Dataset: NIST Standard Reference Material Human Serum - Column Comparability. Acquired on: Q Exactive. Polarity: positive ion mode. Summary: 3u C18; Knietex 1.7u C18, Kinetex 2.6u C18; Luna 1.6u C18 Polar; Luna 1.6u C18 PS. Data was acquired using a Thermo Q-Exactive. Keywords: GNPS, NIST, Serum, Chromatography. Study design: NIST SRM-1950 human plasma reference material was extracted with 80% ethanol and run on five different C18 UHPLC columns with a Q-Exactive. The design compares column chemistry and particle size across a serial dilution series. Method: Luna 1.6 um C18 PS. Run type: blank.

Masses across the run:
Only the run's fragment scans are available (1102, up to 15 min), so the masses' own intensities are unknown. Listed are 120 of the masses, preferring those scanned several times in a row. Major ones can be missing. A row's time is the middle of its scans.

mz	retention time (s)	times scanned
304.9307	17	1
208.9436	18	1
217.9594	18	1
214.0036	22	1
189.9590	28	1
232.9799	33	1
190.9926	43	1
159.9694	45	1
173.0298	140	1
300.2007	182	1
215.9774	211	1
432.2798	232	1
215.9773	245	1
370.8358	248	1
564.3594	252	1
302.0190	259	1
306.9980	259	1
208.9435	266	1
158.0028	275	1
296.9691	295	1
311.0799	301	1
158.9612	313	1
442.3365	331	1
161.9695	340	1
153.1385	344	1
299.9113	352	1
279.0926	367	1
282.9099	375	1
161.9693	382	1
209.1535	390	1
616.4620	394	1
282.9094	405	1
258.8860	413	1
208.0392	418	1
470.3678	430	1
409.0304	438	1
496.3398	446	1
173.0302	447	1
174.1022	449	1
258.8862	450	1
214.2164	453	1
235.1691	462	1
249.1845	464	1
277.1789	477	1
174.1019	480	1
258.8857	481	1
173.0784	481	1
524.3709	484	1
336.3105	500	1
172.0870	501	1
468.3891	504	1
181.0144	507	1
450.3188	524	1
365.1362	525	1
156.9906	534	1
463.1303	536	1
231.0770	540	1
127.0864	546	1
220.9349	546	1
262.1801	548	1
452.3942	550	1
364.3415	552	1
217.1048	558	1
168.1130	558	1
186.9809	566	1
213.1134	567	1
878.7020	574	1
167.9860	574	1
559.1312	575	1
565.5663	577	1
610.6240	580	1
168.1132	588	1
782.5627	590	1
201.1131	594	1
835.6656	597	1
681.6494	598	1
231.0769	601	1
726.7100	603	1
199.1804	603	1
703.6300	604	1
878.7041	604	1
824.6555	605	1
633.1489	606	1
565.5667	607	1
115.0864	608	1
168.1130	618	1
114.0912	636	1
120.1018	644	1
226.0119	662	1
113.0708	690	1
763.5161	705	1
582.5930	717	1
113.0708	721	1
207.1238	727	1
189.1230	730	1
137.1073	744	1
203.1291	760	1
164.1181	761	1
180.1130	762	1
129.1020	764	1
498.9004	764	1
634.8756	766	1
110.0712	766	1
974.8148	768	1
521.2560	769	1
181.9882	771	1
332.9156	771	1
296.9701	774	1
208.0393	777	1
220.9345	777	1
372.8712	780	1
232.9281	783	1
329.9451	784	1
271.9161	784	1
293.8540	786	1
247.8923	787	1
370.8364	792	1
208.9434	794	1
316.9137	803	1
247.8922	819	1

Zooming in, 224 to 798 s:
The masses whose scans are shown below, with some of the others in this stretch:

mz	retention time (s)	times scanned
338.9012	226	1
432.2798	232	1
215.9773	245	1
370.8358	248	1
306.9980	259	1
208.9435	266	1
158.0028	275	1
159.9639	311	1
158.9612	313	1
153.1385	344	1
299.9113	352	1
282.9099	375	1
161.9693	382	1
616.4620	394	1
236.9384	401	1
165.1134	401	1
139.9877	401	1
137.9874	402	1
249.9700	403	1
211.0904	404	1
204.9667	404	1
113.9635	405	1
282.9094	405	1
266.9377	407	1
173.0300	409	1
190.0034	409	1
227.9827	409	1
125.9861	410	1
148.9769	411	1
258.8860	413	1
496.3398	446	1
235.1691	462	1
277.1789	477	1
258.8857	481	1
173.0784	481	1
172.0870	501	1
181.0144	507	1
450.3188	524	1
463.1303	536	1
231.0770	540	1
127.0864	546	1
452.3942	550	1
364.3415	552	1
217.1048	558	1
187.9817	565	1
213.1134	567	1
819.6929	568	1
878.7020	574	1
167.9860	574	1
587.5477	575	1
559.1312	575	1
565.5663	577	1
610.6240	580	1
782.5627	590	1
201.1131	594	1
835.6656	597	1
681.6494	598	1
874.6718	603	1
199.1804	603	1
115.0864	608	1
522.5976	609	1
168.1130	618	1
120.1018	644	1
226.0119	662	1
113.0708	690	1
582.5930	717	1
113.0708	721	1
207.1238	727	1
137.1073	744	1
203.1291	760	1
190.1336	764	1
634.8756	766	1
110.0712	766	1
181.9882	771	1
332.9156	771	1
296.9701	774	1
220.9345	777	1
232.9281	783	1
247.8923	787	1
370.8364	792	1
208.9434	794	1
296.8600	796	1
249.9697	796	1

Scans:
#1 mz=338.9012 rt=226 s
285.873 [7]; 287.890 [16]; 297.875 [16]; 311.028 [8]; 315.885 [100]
Reads as inorganic or metal-containing ion.

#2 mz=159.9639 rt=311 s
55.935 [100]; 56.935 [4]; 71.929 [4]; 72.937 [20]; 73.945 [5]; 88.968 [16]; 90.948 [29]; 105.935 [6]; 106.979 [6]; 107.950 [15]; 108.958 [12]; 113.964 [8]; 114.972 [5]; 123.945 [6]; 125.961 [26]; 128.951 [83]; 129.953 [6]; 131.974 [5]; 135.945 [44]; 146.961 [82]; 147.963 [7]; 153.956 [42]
Reads as inorganic or metal-containing ion.

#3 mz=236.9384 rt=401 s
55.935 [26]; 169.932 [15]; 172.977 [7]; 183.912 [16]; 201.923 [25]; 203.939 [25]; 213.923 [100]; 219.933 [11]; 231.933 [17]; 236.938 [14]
Reads as inorganic or metal-containing ion.

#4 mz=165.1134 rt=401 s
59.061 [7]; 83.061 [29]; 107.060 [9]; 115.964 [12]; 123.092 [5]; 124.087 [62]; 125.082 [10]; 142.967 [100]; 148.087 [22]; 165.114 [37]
Neutral losses: NH3 to 148.087. Ion formula C8H13N4+; adduct and structure open.

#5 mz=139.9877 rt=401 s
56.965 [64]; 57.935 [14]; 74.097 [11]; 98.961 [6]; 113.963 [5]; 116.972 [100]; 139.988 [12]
Reads as inorganic or metal-containing ion.

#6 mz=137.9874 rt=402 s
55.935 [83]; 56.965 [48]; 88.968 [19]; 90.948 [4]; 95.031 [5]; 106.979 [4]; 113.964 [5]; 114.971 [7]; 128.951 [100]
Reads as inorganic or metal-containing ion.

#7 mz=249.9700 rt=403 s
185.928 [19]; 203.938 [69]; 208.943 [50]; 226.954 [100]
Reads as inorganic or metal-containing ion.

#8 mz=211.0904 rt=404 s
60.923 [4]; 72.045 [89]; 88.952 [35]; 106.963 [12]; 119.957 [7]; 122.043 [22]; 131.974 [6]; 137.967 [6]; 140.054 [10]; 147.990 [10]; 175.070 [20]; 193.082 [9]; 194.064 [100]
Neutral losses: NH3 to 194.064, 2 H2O to 175.070.

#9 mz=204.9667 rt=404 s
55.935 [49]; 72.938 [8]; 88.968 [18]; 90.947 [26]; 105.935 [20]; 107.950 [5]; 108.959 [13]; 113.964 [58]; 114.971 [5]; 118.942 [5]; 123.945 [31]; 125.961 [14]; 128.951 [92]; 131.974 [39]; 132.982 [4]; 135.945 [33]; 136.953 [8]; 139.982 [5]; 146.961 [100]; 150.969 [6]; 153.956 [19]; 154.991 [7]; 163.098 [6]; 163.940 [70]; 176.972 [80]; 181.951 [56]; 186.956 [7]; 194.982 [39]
Reads as inorganic or metal-containing ion.

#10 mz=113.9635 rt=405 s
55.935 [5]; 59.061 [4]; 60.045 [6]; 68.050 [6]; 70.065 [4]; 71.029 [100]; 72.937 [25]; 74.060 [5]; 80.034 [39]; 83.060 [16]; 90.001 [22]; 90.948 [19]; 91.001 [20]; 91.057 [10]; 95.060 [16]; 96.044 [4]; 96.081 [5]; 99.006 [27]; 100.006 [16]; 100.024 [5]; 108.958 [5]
Unassigned.

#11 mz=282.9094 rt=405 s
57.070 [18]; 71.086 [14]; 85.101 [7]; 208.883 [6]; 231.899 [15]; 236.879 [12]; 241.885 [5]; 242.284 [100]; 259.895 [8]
Reads as inorganic or metal-containing ion. This scan alone may not settle the call.

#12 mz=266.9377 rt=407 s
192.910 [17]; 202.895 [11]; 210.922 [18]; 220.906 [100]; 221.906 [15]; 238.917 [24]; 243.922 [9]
Reads as inorganic or metal-containing ion.

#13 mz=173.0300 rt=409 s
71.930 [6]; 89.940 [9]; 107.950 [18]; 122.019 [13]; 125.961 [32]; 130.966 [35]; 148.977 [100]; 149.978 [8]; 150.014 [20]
Reads as inorganic or metal-containing ion.

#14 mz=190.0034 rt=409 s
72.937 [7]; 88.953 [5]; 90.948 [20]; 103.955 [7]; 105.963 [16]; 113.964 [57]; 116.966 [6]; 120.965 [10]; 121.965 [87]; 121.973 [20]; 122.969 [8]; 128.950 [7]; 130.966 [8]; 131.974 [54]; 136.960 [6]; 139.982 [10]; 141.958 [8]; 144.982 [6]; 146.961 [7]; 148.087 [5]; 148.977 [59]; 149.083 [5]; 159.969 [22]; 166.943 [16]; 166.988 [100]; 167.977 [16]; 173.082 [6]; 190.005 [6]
Reads as inorganic or metal-containing ion.

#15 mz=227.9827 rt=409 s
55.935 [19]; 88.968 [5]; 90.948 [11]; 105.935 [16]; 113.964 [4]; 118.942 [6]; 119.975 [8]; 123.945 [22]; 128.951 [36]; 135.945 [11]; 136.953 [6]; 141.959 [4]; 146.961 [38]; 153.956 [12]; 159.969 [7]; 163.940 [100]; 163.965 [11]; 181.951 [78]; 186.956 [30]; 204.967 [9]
Reads as inorganic or metal-containing ion.

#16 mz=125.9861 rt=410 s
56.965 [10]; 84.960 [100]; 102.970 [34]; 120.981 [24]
Reads as calcium adduct ion (CaC3H4NO2+).

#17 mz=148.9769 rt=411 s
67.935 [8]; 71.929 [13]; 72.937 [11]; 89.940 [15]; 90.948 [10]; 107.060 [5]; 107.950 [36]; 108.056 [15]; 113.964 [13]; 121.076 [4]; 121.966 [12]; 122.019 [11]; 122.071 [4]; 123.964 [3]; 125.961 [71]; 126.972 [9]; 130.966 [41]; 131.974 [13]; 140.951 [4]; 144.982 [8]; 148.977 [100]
Reads as inorganic or metal-containing ion.

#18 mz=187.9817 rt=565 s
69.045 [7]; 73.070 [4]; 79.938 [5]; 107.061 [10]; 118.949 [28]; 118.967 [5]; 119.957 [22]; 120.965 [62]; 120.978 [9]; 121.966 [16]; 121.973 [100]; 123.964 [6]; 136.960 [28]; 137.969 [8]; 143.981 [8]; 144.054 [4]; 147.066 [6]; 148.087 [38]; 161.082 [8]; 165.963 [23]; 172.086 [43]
Reads as inorganic or metal-containing ion.

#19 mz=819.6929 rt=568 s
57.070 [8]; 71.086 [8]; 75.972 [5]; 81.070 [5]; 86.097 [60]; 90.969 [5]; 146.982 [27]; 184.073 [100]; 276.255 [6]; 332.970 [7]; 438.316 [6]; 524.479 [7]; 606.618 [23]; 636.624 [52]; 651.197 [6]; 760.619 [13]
Neutral losses: C3H9N to 760.619.

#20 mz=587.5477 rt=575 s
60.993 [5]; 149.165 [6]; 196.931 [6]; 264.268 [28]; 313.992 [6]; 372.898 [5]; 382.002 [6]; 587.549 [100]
[M+Na]+ of C36H72N2O2; a weak lead is N-[2-(hexadecanoylamino)ethyl]octadecanamide, CCCCCCCCCCCCCCCCCC(=O)NCCNC(=O)CCCCCCCCCCCCCCC or something close to it. Another ion of the same compound would help confirm this.

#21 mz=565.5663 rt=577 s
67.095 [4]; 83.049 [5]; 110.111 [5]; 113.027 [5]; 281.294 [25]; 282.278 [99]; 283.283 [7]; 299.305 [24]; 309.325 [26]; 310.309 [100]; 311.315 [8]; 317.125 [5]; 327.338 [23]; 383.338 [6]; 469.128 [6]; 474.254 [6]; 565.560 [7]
Elutes with scan 20, and together they fit one molecule, C36H72N2O2, as [M+Na]+ there and [M+H]+ here. [M+H]+ of C36H72N2O2; probably N-[2-(hexadecanoylamino)ethyl]octadecanamide, CCCCCCCCCCCCCCCCCC(=O)NCCNC(=O)CCCCCCCCCCCCCCC or a near isomer. Likely class: Fatty Acyls.

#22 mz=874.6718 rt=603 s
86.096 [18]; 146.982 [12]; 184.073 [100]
Best ion formula, uncertain: C49H94N3NaO6P+. Another ion of the same compound would help confirm this.

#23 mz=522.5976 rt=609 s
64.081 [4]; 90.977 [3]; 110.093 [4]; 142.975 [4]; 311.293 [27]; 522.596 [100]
Best ion formula, uncertain: C36H76N+.

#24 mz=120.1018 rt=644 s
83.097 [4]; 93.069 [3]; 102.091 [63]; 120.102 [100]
Neutral losses: H2O to 102.091. Ion C5H14NO2+, likely [M+H]+ of C5H13NO2; structure open.

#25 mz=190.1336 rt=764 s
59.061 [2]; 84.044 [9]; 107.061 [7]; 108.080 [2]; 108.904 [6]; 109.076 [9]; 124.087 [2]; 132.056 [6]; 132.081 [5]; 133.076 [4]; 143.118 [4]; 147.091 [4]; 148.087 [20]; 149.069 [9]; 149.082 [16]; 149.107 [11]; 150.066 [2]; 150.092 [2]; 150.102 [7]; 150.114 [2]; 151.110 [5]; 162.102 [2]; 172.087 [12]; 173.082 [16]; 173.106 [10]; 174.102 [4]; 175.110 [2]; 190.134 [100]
Neutral losses: NH3 to 173.106, C3H6 to 148.087. Best ion formula, uncertain: C11H16N3+. This spectrum alone may not be enough to confirm it.

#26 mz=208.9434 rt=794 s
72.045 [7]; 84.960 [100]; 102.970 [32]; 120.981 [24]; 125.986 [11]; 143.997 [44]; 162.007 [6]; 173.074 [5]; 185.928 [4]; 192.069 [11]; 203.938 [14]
Reads as inorganic or metal-containing ion. This scan alone may not settle the call.

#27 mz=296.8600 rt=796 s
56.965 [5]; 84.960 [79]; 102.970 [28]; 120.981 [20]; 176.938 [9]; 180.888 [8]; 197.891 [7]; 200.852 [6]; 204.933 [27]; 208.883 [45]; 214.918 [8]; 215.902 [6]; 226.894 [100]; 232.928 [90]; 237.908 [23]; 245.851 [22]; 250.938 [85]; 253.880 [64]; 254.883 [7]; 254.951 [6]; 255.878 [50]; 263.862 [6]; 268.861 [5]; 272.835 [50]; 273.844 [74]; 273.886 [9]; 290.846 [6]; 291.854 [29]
Reads as inorganic or metal-containing ion.

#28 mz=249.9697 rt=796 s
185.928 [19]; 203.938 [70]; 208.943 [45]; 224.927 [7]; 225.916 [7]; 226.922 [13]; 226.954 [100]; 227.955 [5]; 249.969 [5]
Reads as inorganic or metal-containing ion.

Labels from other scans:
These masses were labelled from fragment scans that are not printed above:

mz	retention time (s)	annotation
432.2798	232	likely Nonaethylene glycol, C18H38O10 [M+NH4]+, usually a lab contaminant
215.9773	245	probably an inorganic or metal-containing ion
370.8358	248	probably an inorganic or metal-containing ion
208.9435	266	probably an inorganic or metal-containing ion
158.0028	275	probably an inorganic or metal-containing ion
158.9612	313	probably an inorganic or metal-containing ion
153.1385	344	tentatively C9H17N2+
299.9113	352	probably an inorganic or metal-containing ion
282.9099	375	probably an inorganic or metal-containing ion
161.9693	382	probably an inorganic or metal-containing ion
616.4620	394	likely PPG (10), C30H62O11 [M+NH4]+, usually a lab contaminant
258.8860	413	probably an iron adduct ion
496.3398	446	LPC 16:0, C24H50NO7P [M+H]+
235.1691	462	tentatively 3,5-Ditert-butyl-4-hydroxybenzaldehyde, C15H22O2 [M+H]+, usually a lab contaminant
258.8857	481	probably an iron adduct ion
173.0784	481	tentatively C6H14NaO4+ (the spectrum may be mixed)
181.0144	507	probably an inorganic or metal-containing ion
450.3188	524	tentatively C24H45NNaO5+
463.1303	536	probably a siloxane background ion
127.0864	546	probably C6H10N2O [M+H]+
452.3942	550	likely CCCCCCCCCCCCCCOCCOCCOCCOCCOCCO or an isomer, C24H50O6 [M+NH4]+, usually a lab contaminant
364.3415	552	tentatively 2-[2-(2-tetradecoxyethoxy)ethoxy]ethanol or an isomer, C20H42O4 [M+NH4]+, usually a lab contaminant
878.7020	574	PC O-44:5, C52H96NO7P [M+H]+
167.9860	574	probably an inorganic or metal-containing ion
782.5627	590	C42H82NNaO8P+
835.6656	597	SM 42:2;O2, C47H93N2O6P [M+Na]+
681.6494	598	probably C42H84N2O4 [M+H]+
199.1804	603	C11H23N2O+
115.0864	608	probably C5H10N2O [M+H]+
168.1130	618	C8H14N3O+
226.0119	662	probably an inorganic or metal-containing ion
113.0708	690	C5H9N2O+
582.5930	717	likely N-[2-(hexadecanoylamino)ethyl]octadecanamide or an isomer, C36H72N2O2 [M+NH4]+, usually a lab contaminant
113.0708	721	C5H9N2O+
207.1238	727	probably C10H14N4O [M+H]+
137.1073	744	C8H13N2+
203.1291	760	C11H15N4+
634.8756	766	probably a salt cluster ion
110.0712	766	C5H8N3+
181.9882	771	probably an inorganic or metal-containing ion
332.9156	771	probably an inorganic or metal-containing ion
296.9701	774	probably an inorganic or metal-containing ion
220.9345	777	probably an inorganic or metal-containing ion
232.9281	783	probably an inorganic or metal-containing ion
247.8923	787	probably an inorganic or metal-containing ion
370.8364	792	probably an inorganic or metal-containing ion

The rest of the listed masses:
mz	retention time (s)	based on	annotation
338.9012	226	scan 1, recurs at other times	probably an inorganic or metal-containing ion (perhaps background, or a peak's tail)
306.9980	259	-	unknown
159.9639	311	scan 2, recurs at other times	probably an inorganic or metal-containing ion (perhaps background, or a peak's tail)
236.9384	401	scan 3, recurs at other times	probably an inorganic or metal-containing ion (perhaps background, or a peak's tail)
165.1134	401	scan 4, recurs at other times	C8H13N4+ (perhaps background, or a peak's tail)
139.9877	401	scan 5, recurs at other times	probably an inorganic or metal-containing ion (perhaps background, or a peak's tail)
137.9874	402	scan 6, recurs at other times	probably an inorganic or metal-containing ion (perhaps background, or a peak's tail)
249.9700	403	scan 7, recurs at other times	probably an inorganic or metal-containing ion (perhaps background, or a peak's tail)
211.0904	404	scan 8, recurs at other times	unknown (perhaps background, or a peak's tail)
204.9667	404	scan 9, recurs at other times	probably an inorganic or metal-containing ion (perhaps background, or a peak's tail)
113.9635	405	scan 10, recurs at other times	unknown (perhaps background, or a peak's tail)
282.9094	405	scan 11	probably an inorganic or metal-containing ion
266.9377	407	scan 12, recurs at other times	probably an inorganic or metal-containing ion (perhaps background, or a peak's tail)
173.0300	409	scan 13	probably an inorganic or metal-containing ion
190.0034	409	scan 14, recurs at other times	probably an inorganic or metal-containing ion (perhaps background, or a peak's tail)
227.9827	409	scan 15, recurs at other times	probably an inorganic or metal-containing ion (perhaps background, or a peak's tail)
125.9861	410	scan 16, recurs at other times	probably a calcium adduct ion (perhaps background, or a peak's tail)
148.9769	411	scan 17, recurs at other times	probably an inorganic or metal-containing ion (perhaps background, or a peak's tail)
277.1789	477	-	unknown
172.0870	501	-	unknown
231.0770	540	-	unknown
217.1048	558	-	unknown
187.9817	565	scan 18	probably an inorganic or metal-containing ion
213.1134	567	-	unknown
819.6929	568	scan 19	unknown
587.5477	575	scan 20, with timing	probably [M+Na]+ of the molecule that gives 565.5663 (likely N-[2-(hexadecanoylamino)ethyl]octadecanamide or an isomer), usually a lab contaminant
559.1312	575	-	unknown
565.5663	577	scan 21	likely N-[2-(hexadecanoylamino)ethyl]octadecanamide or an isomer, C36H72N2O2 [M+H]+, usually a lab contaminant
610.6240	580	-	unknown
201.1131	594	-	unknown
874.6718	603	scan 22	tentatively C49H94N3NaO6P+
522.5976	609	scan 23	tentatively C36H76N+
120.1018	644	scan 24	probably C5H13NO2 [M+H]+
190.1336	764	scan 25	tentatively C11H16N3+
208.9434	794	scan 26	probably an inorganic or metal-containing ion
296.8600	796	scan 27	probably an inorganic or metal-containing ion
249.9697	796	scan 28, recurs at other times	probably an inorganic or metal-containing ion (perhaps background, or a peak's tail)

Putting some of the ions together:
- At 577 s, 2 masses probably come from one molecule, likely N-[2-(hexadecanoylamino)ethyl]octadecanamide or an isomer (C36H72N2O2), usually a lab contaminant: 565.5663 [M+H]+ and 587.5477 [M+Na]+.